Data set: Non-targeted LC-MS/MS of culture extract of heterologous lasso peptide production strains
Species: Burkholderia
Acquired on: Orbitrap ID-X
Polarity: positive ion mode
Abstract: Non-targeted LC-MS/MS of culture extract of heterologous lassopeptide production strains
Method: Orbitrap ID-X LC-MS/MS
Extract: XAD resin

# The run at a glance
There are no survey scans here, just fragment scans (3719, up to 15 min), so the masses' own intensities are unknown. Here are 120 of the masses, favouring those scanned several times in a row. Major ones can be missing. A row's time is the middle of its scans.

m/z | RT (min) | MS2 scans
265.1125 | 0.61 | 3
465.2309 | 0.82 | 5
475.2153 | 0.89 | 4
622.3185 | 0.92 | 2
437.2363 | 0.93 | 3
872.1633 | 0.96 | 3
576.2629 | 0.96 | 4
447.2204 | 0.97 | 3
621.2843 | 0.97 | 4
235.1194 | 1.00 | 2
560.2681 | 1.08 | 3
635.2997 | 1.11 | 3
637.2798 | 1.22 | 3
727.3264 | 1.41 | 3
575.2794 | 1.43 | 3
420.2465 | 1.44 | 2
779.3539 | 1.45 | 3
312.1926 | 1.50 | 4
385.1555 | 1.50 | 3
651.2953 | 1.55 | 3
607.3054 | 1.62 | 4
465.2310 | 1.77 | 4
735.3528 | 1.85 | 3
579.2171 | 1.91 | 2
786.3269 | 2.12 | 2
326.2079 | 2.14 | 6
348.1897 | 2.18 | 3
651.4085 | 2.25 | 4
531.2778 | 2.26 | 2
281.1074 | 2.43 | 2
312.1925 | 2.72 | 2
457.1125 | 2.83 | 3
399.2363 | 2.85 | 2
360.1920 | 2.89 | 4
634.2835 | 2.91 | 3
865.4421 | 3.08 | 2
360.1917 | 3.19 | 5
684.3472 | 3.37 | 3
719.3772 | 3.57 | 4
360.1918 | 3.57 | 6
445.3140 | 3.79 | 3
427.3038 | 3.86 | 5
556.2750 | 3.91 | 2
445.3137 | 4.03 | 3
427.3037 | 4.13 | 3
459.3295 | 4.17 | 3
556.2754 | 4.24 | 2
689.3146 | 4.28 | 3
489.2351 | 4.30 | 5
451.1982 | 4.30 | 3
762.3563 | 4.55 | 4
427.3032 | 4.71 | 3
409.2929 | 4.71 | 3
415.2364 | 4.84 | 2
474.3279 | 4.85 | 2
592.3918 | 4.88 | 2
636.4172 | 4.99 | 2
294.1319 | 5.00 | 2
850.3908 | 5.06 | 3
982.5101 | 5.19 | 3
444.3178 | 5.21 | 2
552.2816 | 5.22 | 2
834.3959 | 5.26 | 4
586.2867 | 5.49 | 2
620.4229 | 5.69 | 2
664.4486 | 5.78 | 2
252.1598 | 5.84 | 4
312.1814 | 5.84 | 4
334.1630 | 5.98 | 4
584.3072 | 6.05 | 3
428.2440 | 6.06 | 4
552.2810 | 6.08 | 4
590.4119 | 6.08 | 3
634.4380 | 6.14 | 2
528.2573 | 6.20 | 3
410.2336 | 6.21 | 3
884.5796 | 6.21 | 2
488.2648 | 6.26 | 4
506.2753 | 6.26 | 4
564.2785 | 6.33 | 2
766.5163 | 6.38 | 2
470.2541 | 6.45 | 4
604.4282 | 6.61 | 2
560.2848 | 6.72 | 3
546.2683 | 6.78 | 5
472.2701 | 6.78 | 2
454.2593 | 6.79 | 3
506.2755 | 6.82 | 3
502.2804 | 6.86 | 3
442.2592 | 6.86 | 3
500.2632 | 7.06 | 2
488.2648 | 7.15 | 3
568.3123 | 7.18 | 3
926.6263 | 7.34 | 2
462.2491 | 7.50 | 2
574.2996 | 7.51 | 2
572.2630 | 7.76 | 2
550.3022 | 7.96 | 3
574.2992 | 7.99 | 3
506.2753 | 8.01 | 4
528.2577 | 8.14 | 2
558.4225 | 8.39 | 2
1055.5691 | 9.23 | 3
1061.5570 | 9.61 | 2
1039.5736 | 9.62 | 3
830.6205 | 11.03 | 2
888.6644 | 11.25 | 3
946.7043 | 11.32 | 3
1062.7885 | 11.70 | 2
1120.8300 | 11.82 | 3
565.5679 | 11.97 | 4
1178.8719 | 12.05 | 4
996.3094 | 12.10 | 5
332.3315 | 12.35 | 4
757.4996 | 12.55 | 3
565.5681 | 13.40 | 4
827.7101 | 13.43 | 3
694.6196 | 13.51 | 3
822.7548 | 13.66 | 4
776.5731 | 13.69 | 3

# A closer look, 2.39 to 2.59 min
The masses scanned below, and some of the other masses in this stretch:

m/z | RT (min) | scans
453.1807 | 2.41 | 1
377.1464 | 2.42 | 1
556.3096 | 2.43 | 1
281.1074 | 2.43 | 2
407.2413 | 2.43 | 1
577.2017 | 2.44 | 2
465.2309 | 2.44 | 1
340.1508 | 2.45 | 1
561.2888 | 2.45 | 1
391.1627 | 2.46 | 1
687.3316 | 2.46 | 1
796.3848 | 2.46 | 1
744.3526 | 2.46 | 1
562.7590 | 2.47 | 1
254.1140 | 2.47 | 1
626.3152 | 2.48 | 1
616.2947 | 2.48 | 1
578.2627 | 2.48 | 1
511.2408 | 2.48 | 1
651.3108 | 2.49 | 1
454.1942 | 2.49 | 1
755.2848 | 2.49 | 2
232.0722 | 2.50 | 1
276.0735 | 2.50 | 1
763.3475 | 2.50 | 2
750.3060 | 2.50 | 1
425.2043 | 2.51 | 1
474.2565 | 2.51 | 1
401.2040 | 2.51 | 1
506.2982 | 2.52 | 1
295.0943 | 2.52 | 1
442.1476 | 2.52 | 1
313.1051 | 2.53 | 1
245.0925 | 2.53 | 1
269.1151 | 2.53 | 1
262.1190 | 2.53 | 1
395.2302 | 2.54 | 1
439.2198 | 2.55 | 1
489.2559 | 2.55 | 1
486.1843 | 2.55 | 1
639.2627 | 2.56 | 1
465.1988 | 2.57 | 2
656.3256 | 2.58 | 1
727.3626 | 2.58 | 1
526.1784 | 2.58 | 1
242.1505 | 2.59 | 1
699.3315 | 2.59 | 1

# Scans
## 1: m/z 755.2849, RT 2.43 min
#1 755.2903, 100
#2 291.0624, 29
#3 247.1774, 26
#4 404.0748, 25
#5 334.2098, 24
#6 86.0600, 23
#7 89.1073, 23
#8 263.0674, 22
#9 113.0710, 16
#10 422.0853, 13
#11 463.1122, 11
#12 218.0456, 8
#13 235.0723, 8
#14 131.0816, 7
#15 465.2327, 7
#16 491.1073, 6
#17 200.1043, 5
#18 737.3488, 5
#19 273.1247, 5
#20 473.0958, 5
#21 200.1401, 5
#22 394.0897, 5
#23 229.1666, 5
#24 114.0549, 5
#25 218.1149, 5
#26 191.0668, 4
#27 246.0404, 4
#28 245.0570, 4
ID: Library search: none. Formula: undetermined. Fragments with one fitting formula: 131.0816 C5H11N2O2+, 114.0549 C5H8NO2+, 113.0710 C5H9N2O+, 89.1073 C4H13N2+, 86.0600 C4H8NO+.

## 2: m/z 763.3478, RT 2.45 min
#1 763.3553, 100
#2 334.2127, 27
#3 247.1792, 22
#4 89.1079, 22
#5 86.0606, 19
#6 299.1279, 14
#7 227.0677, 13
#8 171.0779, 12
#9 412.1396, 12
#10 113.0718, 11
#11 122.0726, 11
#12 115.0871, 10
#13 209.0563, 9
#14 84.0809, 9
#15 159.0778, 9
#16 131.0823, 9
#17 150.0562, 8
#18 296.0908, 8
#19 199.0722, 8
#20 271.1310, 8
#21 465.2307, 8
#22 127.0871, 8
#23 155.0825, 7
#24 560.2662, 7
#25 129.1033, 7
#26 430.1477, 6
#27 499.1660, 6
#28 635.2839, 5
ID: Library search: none. Formula: undetermined. Mass differences fit C8H13NO5 to 560.2662. Fragments with one fitting formula: 127.0871 C6H11N2O+, 115.0871 C5H11N2O+, 89.1079 C4H13N2+, 86.0606 C4H8NO+, 84.0809 C5H10N+.

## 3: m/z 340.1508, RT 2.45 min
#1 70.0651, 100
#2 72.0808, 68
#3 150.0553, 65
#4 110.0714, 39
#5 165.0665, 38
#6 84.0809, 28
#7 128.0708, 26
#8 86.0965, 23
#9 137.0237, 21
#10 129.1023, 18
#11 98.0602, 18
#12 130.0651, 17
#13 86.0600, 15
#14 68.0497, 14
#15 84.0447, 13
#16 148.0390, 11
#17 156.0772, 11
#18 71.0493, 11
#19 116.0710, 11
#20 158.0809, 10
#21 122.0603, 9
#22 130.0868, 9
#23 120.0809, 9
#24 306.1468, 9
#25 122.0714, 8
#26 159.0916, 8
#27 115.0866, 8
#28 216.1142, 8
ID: Best ion formula, uncertain: C15H22N3O6+. Another ion of the same compound would help confirm this.

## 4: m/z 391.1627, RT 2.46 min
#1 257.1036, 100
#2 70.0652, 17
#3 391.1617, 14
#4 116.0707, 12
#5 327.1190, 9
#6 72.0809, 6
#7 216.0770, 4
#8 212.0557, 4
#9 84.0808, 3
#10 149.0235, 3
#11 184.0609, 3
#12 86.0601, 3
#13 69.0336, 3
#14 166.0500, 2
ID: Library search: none. Formula candidates: C18H23N4O6+ 0.14. Fragments with one fitting formula: 116.0707 C5H10NO2+, 72.0809 C4H10N+, 70.0652 C4H8N+.

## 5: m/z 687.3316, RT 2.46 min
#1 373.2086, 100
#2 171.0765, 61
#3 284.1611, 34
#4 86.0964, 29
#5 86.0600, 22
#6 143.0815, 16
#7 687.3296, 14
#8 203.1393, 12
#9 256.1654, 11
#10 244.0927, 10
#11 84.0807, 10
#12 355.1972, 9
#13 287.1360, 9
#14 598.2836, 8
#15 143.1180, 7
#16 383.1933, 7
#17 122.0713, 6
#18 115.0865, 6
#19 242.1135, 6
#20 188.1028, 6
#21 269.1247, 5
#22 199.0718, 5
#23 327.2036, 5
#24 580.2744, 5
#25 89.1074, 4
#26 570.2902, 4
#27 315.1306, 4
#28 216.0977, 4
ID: Peaks explained: 256.1654 C12H22N3O3+, 203.1393 C9H19N2O3+, 171.0765 C7H11N2O3+, 143.0815 C6H11N2O2+, 86.0964 C5H12N+, 86.0600 C4H8NO+. Best ion formula, uncertain: C28H47N8O12+.

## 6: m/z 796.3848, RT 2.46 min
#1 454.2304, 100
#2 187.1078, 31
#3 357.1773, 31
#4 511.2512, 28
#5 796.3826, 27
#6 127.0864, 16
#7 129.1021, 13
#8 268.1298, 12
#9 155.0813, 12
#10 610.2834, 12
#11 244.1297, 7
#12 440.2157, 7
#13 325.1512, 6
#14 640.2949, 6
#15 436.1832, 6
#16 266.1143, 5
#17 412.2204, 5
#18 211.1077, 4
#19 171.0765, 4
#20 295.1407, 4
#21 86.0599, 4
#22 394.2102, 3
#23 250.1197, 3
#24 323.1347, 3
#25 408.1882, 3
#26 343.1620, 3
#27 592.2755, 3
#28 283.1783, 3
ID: Best ion formula, uncertain: C34H54N9O13+.

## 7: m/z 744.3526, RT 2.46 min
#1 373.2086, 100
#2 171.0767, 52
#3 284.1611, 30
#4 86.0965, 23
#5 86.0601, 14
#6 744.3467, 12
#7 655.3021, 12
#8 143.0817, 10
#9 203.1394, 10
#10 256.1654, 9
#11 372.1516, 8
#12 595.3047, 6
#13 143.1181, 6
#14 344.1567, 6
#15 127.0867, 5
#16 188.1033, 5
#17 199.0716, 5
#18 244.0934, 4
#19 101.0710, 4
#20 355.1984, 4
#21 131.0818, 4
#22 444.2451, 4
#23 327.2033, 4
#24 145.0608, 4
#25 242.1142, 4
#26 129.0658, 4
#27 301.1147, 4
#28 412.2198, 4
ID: Best ion formula, uncertain: C30H50N9O13+.

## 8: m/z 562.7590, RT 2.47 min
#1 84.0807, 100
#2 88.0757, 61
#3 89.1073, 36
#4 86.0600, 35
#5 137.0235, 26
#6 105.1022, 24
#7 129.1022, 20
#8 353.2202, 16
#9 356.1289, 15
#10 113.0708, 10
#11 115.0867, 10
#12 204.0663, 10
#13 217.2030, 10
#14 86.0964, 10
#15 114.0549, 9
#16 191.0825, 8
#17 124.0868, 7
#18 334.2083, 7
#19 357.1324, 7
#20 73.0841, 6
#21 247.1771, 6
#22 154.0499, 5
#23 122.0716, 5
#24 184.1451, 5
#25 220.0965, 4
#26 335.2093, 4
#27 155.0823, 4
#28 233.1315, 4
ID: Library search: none. Formula: undetermined. Fragments with one fitting formula: 105.1022 C4H13N2O+, 89.1073 C4H13N2+, 88.0757 C4H10NO+, 86.0600 C4H8NO+, 84.0807 C5H10N+.

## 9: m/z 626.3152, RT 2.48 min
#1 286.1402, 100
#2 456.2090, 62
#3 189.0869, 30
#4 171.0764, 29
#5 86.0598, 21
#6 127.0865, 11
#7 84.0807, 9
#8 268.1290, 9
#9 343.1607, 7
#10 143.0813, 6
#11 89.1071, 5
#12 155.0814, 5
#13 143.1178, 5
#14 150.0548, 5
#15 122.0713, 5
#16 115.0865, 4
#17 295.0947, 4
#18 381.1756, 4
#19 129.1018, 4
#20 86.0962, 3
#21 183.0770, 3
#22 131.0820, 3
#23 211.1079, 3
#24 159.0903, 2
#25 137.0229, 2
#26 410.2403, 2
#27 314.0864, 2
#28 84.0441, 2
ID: Best ion formula, uncertain: C27H44N7O10+.

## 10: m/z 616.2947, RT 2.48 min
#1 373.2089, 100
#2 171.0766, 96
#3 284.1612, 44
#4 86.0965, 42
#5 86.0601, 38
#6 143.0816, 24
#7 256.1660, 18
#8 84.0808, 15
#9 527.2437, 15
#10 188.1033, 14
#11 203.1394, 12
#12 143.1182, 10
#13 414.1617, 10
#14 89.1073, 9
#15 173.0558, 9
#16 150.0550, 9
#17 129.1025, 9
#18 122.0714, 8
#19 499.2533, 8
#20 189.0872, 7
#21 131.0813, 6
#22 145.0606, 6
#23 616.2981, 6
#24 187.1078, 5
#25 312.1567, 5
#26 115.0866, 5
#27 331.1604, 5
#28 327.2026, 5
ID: Fragments: 373.2089 C16H29N4O6+, 171.0766 C7H11N2O3+. Ion C25H42N7O11+, likely [M+H]+ of C25H41N7O11; structure open.

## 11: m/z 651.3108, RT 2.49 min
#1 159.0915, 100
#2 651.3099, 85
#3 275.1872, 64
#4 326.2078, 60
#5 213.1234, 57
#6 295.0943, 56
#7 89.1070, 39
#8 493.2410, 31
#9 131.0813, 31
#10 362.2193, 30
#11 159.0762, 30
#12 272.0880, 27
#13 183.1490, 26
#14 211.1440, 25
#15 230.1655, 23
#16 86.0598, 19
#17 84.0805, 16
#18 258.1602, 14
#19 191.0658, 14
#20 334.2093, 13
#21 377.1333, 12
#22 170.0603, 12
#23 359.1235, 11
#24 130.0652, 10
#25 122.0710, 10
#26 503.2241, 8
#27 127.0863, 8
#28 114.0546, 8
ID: Fragment formulas: 275.1872 C15H23N4O+, 159.0915 C10H11N2+. Best ion formula, uncertain: C28H43N8O10+.

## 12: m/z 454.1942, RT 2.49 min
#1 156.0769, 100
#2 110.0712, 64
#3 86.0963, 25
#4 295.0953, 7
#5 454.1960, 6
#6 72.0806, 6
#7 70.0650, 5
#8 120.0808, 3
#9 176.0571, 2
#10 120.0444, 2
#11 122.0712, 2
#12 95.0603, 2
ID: Best ion formula, uncertain: C19H28N5O8+. Another ion of the same compound would help confirm this.

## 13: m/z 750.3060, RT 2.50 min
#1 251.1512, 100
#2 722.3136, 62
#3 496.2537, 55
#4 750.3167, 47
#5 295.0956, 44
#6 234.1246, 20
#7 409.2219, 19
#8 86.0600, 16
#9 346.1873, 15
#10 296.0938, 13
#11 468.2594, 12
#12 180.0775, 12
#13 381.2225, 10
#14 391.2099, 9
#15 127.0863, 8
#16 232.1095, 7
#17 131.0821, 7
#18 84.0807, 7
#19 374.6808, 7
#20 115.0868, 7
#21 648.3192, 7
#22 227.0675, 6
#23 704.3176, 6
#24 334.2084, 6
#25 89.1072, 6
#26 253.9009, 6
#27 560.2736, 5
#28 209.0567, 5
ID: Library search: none. Formula candidates: C33H49N3NaO15+ 0.27. Fragments with one fitting formula: 131.0821 C5H11N2O2+, 115.0868 C5H11N2O+, 89.1072 C4H13N2+, 86.0600 C4H8NO+, 84.0807 C5H10N+.

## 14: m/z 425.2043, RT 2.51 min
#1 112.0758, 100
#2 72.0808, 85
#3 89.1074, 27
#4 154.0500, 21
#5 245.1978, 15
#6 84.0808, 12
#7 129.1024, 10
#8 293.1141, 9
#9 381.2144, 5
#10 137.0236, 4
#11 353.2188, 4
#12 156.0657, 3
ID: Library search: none. Formula candidates: C19H29N4O7+ 0.41. Fragments with one fitting formula: 154.0500 C7H8NO3+, 112.0758 C6H10NO+, 89.1074 C4H13N2+, 84.0808 C5H10N+, 72.0808 C4H10N+.

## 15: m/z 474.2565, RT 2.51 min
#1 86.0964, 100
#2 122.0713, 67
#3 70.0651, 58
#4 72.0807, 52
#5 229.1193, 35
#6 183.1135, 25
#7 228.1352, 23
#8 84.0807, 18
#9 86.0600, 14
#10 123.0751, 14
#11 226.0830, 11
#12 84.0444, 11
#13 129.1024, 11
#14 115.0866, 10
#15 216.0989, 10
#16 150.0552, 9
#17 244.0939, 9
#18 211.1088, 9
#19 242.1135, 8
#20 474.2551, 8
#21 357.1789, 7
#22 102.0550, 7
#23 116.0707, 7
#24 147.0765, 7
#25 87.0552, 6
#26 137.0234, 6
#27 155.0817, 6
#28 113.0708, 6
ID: Best ion formula, uncertain: C20H36N5O8+. Another ion of the same compound would help confirm this.

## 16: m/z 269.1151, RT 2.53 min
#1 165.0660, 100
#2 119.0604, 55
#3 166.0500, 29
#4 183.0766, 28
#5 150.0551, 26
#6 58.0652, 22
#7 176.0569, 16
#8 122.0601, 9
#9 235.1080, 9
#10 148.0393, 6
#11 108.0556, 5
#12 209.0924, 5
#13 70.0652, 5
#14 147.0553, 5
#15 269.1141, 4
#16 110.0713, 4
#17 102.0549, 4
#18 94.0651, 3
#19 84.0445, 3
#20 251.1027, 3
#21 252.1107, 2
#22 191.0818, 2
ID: The ion is C13H13N6O+. This scan alone may not settle the call.

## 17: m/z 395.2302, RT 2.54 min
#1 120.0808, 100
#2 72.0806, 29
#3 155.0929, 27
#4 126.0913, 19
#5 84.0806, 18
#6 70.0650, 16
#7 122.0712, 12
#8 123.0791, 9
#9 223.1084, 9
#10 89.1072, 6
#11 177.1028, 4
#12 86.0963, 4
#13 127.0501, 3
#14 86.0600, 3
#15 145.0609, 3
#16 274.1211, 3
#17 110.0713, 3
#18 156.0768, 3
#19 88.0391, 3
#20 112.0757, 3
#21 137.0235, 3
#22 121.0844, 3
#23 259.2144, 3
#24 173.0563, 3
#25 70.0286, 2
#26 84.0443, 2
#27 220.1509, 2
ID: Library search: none. Formula candidates: C19H31N4O5+ 0.21. Fragments with one fitting formula: 155.0929 C6H11N4O+, 126.0913 C7H12NO+, 120.0808 C8H10N+, 84.0806 C5H10N+, 72.0806 C4H10N+.

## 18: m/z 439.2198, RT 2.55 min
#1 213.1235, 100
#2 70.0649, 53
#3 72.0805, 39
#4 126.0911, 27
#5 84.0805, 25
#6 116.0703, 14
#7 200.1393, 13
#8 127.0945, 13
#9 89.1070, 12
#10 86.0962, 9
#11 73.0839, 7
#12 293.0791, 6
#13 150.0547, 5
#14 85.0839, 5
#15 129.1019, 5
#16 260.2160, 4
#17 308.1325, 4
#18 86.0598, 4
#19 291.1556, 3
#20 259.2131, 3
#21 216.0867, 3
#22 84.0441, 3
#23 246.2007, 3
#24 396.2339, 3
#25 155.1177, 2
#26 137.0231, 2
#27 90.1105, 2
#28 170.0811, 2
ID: Best ion formula, uncertain: C20H31N4O7+. Another ion of the same compound would help confirm this.

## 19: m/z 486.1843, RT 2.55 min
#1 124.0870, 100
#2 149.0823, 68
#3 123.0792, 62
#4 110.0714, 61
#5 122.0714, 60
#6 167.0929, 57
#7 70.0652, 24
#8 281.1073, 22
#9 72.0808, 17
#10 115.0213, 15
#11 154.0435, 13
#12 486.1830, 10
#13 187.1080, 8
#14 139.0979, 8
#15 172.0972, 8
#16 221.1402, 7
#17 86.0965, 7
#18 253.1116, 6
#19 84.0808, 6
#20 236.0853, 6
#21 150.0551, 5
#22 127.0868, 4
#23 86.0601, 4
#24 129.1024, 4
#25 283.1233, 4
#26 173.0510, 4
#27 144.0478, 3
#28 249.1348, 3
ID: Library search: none. Formula candidates: C20H32N5O5S2+ 0.08. Fragments with one fitting formula: 167.0929 C7H11N4O+, 149.0823 C7H9N4+, 124.0870 C6H10N3+, 122.0714 C6H8N3+, 110.0714 C5H8N3+.

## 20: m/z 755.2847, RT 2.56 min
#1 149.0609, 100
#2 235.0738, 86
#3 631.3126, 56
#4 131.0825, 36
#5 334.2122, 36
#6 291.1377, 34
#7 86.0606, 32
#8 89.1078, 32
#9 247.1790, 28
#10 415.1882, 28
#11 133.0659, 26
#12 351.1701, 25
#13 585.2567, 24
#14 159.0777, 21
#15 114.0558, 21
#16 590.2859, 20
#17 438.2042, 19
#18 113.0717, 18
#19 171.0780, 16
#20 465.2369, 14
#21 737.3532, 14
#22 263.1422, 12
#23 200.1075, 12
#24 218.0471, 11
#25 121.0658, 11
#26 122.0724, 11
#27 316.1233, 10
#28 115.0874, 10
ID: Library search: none. Formula: undetermined. Fragments with one fitting formula: 113.0717 C5H9N2O+, 89.1078 C4H13N2+, 86.0606 C4H8NO+.

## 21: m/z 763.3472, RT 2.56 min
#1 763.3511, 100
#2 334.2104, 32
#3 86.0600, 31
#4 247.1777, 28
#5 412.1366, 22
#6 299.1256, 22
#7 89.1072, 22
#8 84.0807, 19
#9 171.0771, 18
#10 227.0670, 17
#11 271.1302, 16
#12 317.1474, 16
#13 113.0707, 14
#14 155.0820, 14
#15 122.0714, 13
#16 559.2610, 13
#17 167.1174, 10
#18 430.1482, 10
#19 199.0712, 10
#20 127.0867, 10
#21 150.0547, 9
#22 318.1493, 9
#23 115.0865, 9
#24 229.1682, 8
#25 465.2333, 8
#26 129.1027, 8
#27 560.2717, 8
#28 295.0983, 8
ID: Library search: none. Formula: undetermined. Fragments with one fitting formula: 155.0820 C7H11N2O2+, 113.0707 C5H9N2O+, 89.1072 C4H13N2+, 86.0600 C4H8NO+, 84.0807 C5H10N+.

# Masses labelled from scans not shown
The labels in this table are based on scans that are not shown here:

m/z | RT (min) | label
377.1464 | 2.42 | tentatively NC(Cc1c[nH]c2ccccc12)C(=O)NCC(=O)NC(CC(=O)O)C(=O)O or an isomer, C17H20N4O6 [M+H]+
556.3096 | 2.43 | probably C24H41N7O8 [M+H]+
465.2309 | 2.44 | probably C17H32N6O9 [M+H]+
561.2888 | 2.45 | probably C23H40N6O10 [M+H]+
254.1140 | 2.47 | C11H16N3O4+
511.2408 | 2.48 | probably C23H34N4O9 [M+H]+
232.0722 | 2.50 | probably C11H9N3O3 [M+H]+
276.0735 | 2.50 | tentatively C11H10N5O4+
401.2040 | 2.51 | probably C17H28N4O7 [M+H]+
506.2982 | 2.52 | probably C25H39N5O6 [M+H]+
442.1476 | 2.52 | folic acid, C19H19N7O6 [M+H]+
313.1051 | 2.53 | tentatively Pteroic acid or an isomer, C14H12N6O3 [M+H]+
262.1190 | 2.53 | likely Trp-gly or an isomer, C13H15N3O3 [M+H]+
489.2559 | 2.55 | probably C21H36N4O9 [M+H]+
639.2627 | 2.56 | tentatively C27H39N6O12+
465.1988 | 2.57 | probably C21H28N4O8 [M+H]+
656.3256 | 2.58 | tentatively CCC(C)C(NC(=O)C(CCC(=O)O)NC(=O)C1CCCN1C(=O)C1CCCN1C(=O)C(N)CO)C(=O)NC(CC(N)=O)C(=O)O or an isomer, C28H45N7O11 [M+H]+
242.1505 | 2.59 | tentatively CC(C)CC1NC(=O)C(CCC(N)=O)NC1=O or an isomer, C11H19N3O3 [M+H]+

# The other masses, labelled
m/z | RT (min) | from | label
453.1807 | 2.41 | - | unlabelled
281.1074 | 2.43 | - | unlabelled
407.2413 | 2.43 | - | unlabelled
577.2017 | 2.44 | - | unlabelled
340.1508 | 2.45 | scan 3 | tentatively C15H22N3O6+
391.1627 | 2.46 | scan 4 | unlabelled
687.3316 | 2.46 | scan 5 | tentatively C28H47N8O12+
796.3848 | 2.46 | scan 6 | tentatively C34H54N9O13+
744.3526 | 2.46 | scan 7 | tentatively C30H50N9O13+
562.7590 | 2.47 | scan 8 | unlabelled
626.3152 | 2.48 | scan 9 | tentatively C27H44N7O10+
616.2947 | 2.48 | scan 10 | probably C25H41N7O11 [M+H]+
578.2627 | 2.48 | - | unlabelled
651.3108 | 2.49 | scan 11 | tentatively C28H43N8O10+
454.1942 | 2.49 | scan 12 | tentatively C19H28N5O8+
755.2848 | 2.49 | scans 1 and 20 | unlabelled
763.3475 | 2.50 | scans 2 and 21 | unlabelled
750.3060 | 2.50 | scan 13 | unlabelled
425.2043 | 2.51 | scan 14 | unlabelled
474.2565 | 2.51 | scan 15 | tentatively C20H36N5O8+
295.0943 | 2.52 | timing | probably [M+H-H2O]+ of the molecule that gives 313.1051 (tentatively Pteroic acid or an isomer)
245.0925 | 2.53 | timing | probably [M+H-NH3]+ of the molecule that gives 262.1190 (likely Trp-gly or an isomer)
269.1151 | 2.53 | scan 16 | probably C13H13N6O+
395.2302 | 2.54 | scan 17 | unlabelled
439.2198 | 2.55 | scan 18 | tentatively C20H31N4O7+
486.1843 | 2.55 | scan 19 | unlabelled
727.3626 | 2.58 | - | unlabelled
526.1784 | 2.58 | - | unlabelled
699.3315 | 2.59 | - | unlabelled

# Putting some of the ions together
- At 2.53 min, 2 masses probably come from one molecule, tentatively Pteroic acid or an isomer (C14H12N6O3): 313.1051 [M+H]+ and 295.0943 [M+H-H2O]+.
- At 2.53 min, 2 masses probably come from one molecule, likely Trp-gly or an isomer (C13H15N3O3): 262.1190 [M+H]+ and 245.0925 [M+H-NH3]+.